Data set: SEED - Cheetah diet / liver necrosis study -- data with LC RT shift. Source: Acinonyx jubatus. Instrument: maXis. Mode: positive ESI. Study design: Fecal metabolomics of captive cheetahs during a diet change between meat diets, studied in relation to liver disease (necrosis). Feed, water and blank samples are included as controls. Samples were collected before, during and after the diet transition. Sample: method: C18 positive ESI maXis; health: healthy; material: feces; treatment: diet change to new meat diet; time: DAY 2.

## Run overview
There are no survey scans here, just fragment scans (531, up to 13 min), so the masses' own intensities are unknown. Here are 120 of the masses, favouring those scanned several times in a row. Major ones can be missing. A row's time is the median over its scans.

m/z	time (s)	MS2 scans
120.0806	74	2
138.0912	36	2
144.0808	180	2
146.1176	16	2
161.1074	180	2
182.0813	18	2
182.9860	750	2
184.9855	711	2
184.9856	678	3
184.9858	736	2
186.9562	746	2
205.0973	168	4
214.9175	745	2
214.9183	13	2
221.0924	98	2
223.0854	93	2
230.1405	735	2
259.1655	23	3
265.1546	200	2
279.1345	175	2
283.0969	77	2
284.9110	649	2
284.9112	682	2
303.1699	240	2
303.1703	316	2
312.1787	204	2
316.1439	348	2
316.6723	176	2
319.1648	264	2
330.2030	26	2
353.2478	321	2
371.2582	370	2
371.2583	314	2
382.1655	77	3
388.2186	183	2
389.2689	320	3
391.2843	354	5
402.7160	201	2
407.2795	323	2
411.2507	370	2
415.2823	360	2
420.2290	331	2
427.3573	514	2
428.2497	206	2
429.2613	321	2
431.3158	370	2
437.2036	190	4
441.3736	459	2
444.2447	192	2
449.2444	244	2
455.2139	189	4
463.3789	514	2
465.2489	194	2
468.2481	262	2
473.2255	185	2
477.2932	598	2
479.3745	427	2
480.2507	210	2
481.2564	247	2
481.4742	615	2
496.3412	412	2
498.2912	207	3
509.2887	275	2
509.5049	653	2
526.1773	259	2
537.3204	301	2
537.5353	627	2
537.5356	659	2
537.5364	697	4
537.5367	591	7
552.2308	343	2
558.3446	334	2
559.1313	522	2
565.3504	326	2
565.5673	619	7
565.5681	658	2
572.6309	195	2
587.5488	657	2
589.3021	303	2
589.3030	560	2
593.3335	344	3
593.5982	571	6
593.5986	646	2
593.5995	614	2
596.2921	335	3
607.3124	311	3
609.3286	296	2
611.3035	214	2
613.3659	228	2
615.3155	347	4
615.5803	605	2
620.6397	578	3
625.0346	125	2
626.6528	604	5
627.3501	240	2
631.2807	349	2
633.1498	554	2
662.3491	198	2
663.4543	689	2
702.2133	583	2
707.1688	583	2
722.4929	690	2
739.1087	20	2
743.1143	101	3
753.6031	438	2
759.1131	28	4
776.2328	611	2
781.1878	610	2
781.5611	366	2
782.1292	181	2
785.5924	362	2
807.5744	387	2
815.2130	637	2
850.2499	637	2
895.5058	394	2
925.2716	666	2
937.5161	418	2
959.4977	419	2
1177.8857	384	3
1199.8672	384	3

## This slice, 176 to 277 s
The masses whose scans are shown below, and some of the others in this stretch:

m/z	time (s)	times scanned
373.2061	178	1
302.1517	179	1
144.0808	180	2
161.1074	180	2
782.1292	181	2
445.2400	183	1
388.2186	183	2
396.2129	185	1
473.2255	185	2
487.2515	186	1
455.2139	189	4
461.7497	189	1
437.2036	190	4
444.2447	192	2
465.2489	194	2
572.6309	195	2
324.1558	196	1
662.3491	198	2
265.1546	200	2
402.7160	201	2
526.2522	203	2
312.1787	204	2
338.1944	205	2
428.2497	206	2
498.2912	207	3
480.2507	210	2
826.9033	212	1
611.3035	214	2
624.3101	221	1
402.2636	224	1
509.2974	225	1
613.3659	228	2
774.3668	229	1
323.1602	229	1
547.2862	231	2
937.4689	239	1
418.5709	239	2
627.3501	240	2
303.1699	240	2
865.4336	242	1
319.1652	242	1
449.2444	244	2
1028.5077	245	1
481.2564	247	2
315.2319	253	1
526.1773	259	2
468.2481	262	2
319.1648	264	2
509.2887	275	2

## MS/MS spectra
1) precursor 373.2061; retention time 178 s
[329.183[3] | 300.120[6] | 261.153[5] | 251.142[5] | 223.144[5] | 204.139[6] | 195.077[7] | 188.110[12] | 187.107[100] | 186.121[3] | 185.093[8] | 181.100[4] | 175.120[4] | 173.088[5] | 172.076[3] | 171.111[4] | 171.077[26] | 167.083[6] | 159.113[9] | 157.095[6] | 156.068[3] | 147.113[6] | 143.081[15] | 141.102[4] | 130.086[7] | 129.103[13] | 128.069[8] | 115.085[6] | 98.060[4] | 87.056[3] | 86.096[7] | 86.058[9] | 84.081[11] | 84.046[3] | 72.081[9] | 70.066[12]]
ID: Possibly a dimer of the ion at 187.107. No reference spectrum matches. No confident formula. Small ions: 159.113 C7H15N2O2+, 147.113 C6H15N2O2+, 143.081 C6H11N2O2+, 84.081 C5H10N+, 72.081 C4H10N+, 70.066 C4H8N+.

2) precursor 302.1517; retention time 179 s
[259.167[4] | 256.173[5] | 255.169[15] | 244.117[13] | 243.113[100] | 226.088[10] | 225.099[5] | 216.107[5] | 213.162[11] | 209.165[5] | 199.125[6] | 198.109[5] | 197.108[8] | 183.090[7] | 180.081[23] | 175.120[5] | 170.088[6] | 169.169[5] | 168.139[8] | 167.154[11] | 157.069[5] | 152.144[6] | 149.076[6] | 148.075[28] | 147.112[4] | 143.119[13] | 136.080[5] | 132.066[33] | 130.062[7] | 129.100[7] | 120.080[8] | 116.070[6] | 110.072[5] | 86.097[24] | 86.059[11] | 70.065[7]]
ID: Ion formula probably C16H20N3O3+. A better scan would help confirm this.
Fragment ions: 70.065 C4H8N+; 86.097 C5H12N+; 116.070 C5H10NO2+; 120.080 C8H10N+; 132.066 C5H10NO3+; 143.119 C7H15N2O+; 147.112 C6H15N2O2+; 148.075 C9H10NO+; 180.081 C13H10N+; 197.108 C13H13N2+; 243.113 C14H15N2O2+

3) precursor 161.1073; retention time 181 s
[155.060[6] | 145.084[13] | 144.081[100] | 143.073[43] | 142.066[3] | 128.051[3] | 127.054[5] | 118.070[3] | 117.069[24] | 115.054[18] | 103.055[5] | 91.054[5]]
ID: [M+H]+ of C10H12N2, probably Tryptamine, NCCc1c[nH]c2ccccc12. Likely class: Indoles and derivatives.
Candidates for C10H12N2 [M+H]+, with the chance of each: 83% Tryptamine, NCCc1c[nH]c2ccccc12; 17% none of these
Fragment ions: 91.054 C7H7+; 103.055 C8H7+; 115.054 C9H7+; 143.073 C10H9N+•; 144.081 C10H10N+

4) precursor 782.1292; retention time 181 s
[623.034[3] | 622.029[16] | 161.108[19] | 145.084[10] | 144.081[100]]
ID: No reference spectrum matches. No confident formula. Small ions: 161.108 C10H13N2+, 144.081 C10H10N+.

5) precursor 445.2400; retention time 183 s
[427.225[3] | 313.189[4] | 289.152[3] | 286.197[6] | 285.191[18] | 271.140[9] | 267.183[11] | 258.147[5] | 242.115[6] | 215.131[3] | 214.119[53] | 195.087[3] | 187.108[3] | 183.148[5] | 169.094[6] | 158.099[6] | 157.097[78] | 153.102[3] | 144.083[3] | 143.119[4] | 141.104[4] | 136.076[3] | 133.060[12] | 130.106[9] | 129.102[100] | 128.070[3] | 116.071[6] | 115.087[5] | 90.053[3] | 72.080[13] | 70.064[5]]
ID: Ion formula probably C18H33N6O7+. This spectrum alone may not be enough to confirm it.
Fragment ions: 72.080 C4H10N+; 115.087 C5H11N2O+; 116.071 C5H10NO2+; 129.102 C6H13N2O+; 133.060 C4H9N2O3+; 143.119 C7H15N2O+; 157.097 C7H13N2O2+; 214.119 C9H16N3O3+; 267.183 C15H25NO3+•; 271.140 C11H19N4O4+; 285.191 C13H25N4O3+

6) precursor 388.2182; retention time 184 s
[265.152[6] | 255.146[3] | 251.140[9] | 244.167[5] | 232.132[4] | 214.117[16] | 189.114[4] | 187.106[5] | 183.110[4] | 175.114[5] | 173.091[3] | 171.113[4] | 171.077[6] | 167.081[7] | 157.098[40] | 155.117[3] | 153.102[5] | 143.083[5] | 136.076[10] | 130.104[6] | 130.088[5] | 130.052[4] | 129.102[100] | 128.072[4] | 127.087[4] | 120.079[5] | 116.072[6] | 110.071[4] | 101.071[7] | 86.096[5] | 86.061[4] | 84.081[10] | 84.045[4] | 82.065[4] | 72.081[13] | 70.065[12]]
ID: Likely formula C16H29N5O6 ([M+H]+, ion C16H30N5O6+). A better scan would help confirm this.
Fragment ions: 70.065 C4H8N+; 72.081 C4H10N+; 84.045 C4H6NO+; 84.081 C5H10N+; 86.096 C5H12N+; 101.071 C4H9N2O+; 110.071 C5H8N3+; 129.102 C6H13N2O+; 136.076 C8H10NO+; 153.102 C8H13N2O+; 167.081 C8H11N2O2+; 171.077 C7H11N2O3+; 251.140 C13H19N2O3+; 265.152 C9H21N4O5+

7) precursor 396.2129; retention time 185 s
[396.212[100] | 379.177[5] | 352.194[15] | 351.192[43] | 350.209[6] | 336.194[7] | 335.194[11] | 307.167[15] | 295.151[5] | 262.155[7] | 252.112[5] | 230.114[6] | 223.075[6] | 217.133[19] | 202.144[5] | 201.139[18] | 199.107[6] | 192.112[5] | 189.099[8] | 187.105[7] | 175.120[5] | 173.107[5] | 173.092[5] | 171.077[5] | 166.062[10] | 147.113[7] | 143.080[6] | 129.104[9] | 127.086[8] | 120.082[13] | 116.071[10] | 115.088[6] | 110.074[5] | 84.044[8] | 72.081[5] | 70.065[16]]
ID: Ion formula probably C19H30N3O6+. This ion alone may not settle the call.
Fragment ions: 70.065 C4H8N+; 72.081 C4H10N+; 84.044 C4H6NO+; 116.071 C5H10NO2+; 120.082 C8H10N+; 127.086 C6H11N2O+; 147.113 C6H15N2O2+; 166.062 C7H8N3O2+; 171.077 C7H11N2O3+; 173.092 C7H13N2O3+; 173.107 C11H13N2+; 199.107 C9H15N2O3+; 201.139 C13H17N2+; 217.133 C13H17N2O+; 230.114 C9H16N3O4+; 262.155 C14H20N3O2+; 307.167 C19H21N3O+•; 350.209 C18H28N3O4+; 351.192 C18H27N2O5+; 396.212 C19H30N3O6+ (precursor)

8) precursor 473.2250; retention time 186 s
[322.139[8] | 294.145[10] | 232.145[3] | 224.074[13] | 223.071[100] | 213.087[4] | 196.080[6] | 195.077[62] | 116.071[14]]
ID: Ion formula probably C20H33N4O9+. This ion alone may not settle the call.
Fragment ions: 116.071 C5H10NO2+; 195.077 C9H11N2O3+; 223.071 C10H11N2O4+; 294.145 C14H20N3O4+; 322.139 C15H20N3O5+

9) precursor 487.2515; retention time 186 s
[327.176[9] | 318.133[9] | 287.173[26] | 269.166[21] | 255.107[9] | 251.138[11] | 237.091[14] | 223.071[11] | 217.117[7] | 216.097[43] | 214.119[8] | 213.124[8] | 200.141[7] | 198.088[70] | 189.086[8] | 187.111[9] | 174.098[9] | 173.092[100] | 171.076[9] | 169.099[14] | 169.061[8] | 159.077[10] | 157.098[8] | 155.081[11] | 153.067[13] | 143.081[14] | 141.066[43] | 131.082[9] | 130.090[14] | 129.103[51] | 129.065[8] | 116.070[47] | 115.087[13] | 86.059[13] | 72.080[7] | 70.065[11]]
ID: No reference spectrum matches. No confident formula. Small ions: 173.092 C7H13N2O3+, 171.076 C7H11N2O3+, 169.061 C7H9N2O3+, 141.066 C6H9N2O2+, 131.082 C5H11N2O2+, 129.103 C6H13N2O+, 129.065 C5H9N2O2+, 116.070 C5H10NO2+, 115.087 C5H11N2O+, 86.059 C4H8NO+, 72.080 C4H10N+, 70.065 C4H8N+.

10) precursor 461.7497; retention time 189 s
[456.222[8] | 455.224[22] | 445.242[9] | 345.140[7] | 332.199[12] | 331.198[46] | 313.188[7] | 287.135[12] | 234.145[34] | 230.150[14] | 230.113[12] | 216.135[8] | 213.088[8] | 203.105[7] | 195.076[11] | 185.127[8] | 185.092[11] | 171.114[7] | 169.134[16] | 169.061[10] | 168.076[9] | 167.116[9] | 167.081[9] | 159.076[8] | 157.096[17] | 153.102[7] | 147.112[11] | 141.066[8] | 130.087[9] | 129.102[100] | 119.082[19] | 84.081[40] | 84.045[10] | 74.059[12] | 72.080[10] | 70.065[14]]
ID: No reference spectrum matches. No confident formula. Small ions: 169.134 C9H17N2O+, 169.061 C7H9N2O3+, 153.102 C8H13N2O+, 147.112 C6H15N2O2+, 141.066 C6H9N2O2+, 130.087 C6H12NO2+, 129.102 C6H13N2O+, 119.082 C4H11N2O2+, 84.081 C5H10N+, 70.065 C4H8N+. Possible markers: 84.081 (lysine or pipecolate immonium).

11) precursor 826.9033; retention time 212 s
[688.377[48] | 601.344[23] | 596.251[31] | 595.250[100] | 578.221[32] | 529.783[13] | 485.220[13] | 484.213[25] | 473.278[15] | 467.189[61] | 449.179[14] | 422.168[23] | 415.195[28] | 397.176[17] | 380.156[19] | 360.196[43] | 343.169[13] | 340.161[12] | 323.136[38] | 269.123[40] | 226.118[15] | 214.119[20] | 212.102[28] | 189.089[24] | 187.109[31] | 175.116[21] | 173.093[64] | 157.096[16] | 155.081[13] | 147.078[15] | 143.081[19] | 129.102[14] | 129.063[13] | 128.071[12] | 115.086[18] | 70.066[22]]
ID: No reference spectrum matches. No confident formula. Small ions: 143.081 C6H11N2O2+, 129.102 C6H13N2O+, 128.071 C6H10NO2+, 70.066 C4H8N+. Possible markers: 70.066 (proline immonium).

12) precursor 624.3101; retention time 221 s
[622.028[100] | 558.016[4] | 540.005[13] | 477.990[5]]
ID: Composition C29H43N7NaO7+; not identified further. This ion alone may not settle the call. Some main peaks are unassigned, so the spectrum may be mixed.

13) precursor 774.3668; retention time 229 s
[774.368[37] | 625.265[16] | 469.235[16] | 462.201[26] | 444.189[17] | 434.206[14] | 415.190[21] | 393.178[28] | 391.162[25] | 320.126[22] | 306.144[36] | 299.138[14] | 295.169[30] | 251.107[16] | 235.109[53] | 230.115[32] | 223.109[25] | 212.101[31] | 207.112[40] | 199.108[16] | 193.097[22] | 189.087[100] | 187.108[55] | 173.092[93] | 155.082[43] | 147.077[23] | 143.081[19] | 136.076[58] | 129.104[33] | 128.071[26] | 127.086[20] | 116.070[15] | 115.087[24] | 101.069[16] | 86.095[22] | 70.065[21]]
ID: Likely formula C36H51N7O12 ([M+H]+, ion C36H52N7O12+). Likely class: Polypeptides. A better scan would help confirm this.
Fragment ions: 70.065 C4H8N+; 86.095 C5H12N+; 115.087 C5H11N2O+; 116.070 C5H10NO2+; 128.071 C6H10NO2+; 136.076 C8H10NO+; 143.081 C6H11N2O2+; 147.077 C5H11N2O3+; 155.082 C7H11N2O2+; 173.092 C7H13N2O3+; 187.108 C8H15N2O3+; 189.087 C7H13N2O4+; 193.097 C10H13N2O2+; 199.108 C9H15N2O3+; 207.112 C9H13N5O+•; 212.101 C7H12N6O2+•; 230.115 C10H12N7+; 251.107 C17H15O2+; 295.169 C20H23O2+; 306.144 C15H20N3O4+; 320.126 C16H14N7O+; 391.162 C18H23N4O6+; 444.189 C21H26N5O6+; 469.235 C26H33N2O6+; 774.368 C36H52N7O12+ (precursor)

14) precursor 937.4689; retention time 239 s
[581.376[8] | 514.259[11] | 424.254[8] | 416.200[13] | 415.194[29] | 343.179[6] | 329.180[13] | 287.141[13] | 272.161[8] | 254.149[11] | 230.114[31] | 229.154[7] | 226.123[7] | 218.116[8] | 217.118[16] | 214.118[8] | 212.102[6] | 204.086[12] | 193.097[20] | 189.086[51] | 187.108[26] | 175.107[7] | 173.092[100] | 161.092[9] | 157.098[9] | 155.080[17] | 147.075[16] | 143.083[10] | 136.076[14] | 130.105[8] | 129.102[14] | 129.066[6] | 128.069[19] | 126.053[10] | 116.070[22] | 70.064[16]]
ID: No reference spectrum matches. No confident formula. Small ions: 173.092 C7H13N2O3+, 161.092 C6H13N2O3+, 136.076 C8H10NO+, 129.066 C5H9N2O2+, 116.070 C5H10NO2+.

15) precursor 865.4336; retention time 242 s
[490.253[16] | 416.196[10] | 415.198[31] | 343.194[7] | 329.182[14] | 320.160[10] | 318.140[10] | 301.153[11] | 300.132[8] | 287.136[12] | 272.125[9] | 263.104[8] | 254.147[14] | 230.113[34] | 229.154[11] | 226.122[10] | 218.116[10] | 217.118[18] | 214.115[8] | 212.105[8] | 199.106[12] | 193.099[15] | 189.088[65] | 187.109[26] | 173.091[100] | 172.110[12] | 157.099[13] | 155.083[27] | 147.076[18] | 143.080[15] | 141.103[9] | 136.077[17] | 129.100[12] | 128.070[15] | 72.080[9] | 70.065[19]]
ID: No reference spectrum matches. No confident formula. Small ions: 173.091 C7H13N2O3+, 70.065 C4H8N+. Possible markers: 70.065 (proline immonium).

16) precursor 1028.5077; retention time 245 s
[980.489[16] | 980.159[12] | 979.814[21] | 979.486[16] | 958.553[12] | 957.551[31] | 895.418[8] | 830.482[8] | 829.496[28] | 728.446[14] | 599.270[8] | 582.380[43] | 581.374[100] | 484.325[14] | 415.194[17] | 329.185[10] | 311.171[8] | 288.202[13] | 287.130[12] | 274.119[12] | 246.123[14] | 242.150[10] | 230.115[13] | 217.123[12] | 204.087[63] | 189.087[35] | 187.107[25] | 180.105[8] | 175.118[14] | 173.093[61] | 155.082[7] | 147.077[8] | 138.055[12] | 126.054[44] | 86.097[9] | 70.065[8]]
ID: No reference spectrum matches. No confident formula. Small ions: 155.082 C7H11N2O2+, 86.097 C5H12N+, 70.065 C4H8N+.

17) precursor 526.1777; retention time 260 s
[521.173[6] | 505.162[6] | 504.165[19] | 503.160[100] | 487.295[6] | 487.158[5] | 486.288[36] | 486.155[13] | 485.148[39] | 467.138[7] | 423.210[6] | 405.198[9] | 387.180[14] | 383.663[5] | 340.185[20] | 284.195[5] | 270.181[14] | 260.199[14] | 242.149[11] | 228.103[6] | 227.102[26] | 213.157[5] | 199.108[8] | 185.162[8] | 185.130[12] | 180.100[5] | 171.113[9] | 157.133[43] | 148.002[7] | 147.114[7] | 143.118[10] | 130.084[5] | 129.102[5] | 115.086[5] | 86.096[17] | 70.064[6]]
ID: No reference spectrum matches. No confident formula. Small ions: 143.118 C7H15N2O+, 86.096 C5H12N+. Possible markers: 86.096 (leucine or isoleucine immonium).

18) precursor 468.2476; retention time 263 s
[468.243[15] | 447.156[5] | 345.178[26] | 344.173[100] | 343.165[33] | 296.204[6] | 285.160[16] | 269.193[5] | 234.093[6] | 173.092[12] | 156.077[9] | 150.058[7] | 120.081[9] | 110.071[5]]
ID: Ion formula probably C26H34N3O5+. Possibly formed in the source.
Fragment ions: 110.071 C5H8N3+; 120.081 C8H10N+; 156.077 C6H10N3O2+; 173.092 C7H13N2O3+; 285.160 C17H21N2O2+; 343.165 C19H23N2O4+; 344.173 C19H24N2O4+•

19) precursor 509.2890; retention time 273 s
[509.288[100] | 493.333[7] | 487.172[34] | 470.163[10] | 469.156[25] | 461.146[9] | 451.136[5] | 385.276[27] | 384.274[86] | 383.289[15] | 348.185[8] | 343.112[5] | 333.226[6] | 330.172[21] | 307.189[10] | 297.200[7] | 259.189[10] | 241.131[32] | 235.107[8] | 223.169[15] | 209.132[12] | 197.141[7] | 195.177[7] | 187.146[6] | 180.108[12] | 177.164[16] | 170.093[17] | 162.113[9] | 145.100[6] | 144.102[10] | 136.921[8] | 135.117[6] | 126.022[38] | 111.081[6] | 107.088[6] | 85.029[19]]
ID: Likely formula C23H44N2O8S ([M+H]+, ion C23H45N2O8S+).
Candidates for C23H44N2O8S [M+H]+, with the chance of each: 23% C[N+](C)(C)CC(CC(=O)[O-])OC(=O)CCCCCCCCCCCCC(=O)NCCS(=O)(=O)O (in silico); 77% none of these
Fragment ions: 85.029 C4H5O2+; 111.081 C7H11O+; 126.022 C2H8NO3S+; 135.117 C10H15+; 144.102 C7H14NO2+; 162.113 C7H16NO3+; 177.164 C13H21+; 223.169 C14H23O2+; 235.107 C12H15N2O3+; 241.131 C12H19NO4+•; 259.189 C14H27O4+; 297.200 C16H29N2OS+; 330.172 C16H28NO4S+; 333.226 C17H33O6+; 348.185 C16H30NO5S+; 383.289 C21H39N2O4+; 384.274 C21H38NO5+; 509.288 C23H45N2O8S+ (precursor)

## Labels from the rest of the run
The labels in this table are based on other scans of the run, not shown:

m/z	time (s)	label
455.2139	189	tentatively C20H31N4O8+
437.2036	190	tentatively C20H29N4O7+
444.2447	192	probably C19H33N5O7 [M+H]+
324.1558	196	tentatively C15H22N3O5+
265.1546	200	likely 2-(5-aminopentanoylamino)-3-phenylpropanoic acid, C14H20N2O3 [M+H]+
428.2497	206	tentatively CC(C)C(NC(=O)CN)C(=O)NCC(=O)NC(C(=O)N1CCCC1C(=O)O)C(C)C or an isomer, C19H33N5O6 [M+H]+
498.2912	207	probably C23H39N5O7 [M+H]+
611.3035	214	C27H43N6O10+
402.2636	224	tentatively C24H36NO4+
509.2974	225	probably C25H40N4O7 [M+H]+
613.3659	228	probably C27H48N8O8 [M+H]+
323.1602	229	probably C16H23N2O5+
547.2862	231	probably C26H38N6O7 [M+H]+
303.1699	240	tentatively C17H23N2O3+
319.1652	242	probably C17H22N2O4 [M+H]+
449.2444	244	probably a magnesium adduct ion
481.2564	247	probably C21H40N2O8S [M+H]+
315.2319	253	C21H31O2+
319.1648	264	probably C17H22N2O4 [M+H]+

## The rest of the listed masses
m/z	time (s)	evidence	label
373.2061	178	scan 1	unlabelled
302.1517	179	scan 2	tentatively C16H20N3O3+
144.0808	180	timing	probably [M+H-NH3]+ of the molecule that gives 161.1074 (likely Tryptamine)
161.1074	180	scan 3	likely Tryptamine, C10H12N2 [M+H]+
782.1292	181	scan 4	unlabelled
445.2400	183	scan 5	tentatively C18H33N6O7+
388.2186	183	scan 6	probably C16H29N5O6 [M+H]+
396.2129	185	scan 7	tentatively C19H30N3O6+
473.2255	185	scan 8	tentatively C20H33N4O9+
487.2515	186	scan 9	unlabelled
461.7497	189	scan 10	unlabelled
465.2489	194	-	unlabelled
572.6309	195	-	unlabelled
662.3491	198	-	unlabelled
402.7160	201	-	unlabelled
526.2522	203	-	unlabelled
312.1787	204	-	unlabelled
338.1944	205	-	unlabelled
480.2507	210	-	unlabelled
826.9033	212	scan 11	unlabelled
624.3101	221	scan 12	probably C29H43N7NaO7+ (the spectrum may be mixed)
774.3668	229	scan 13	probably C36H51N7O12 [M+H]+
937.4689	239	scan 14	unlabelled
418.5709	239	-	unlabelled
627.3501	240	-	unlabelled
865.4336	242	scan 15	unlabelled
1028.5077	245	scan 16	unlabelled
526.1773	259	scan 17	unlabelled
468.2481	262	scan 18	tentatively C26H34N3O5+
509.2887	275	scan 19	probably C23H44N2O8S [M+H]+

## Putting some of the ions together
- At 180 s, 2 masses probably come from one molecule, likely Tryptamine (C10H12N2): 161.1074 [M+H]+ and 144.0808 [M+H-NH3]+.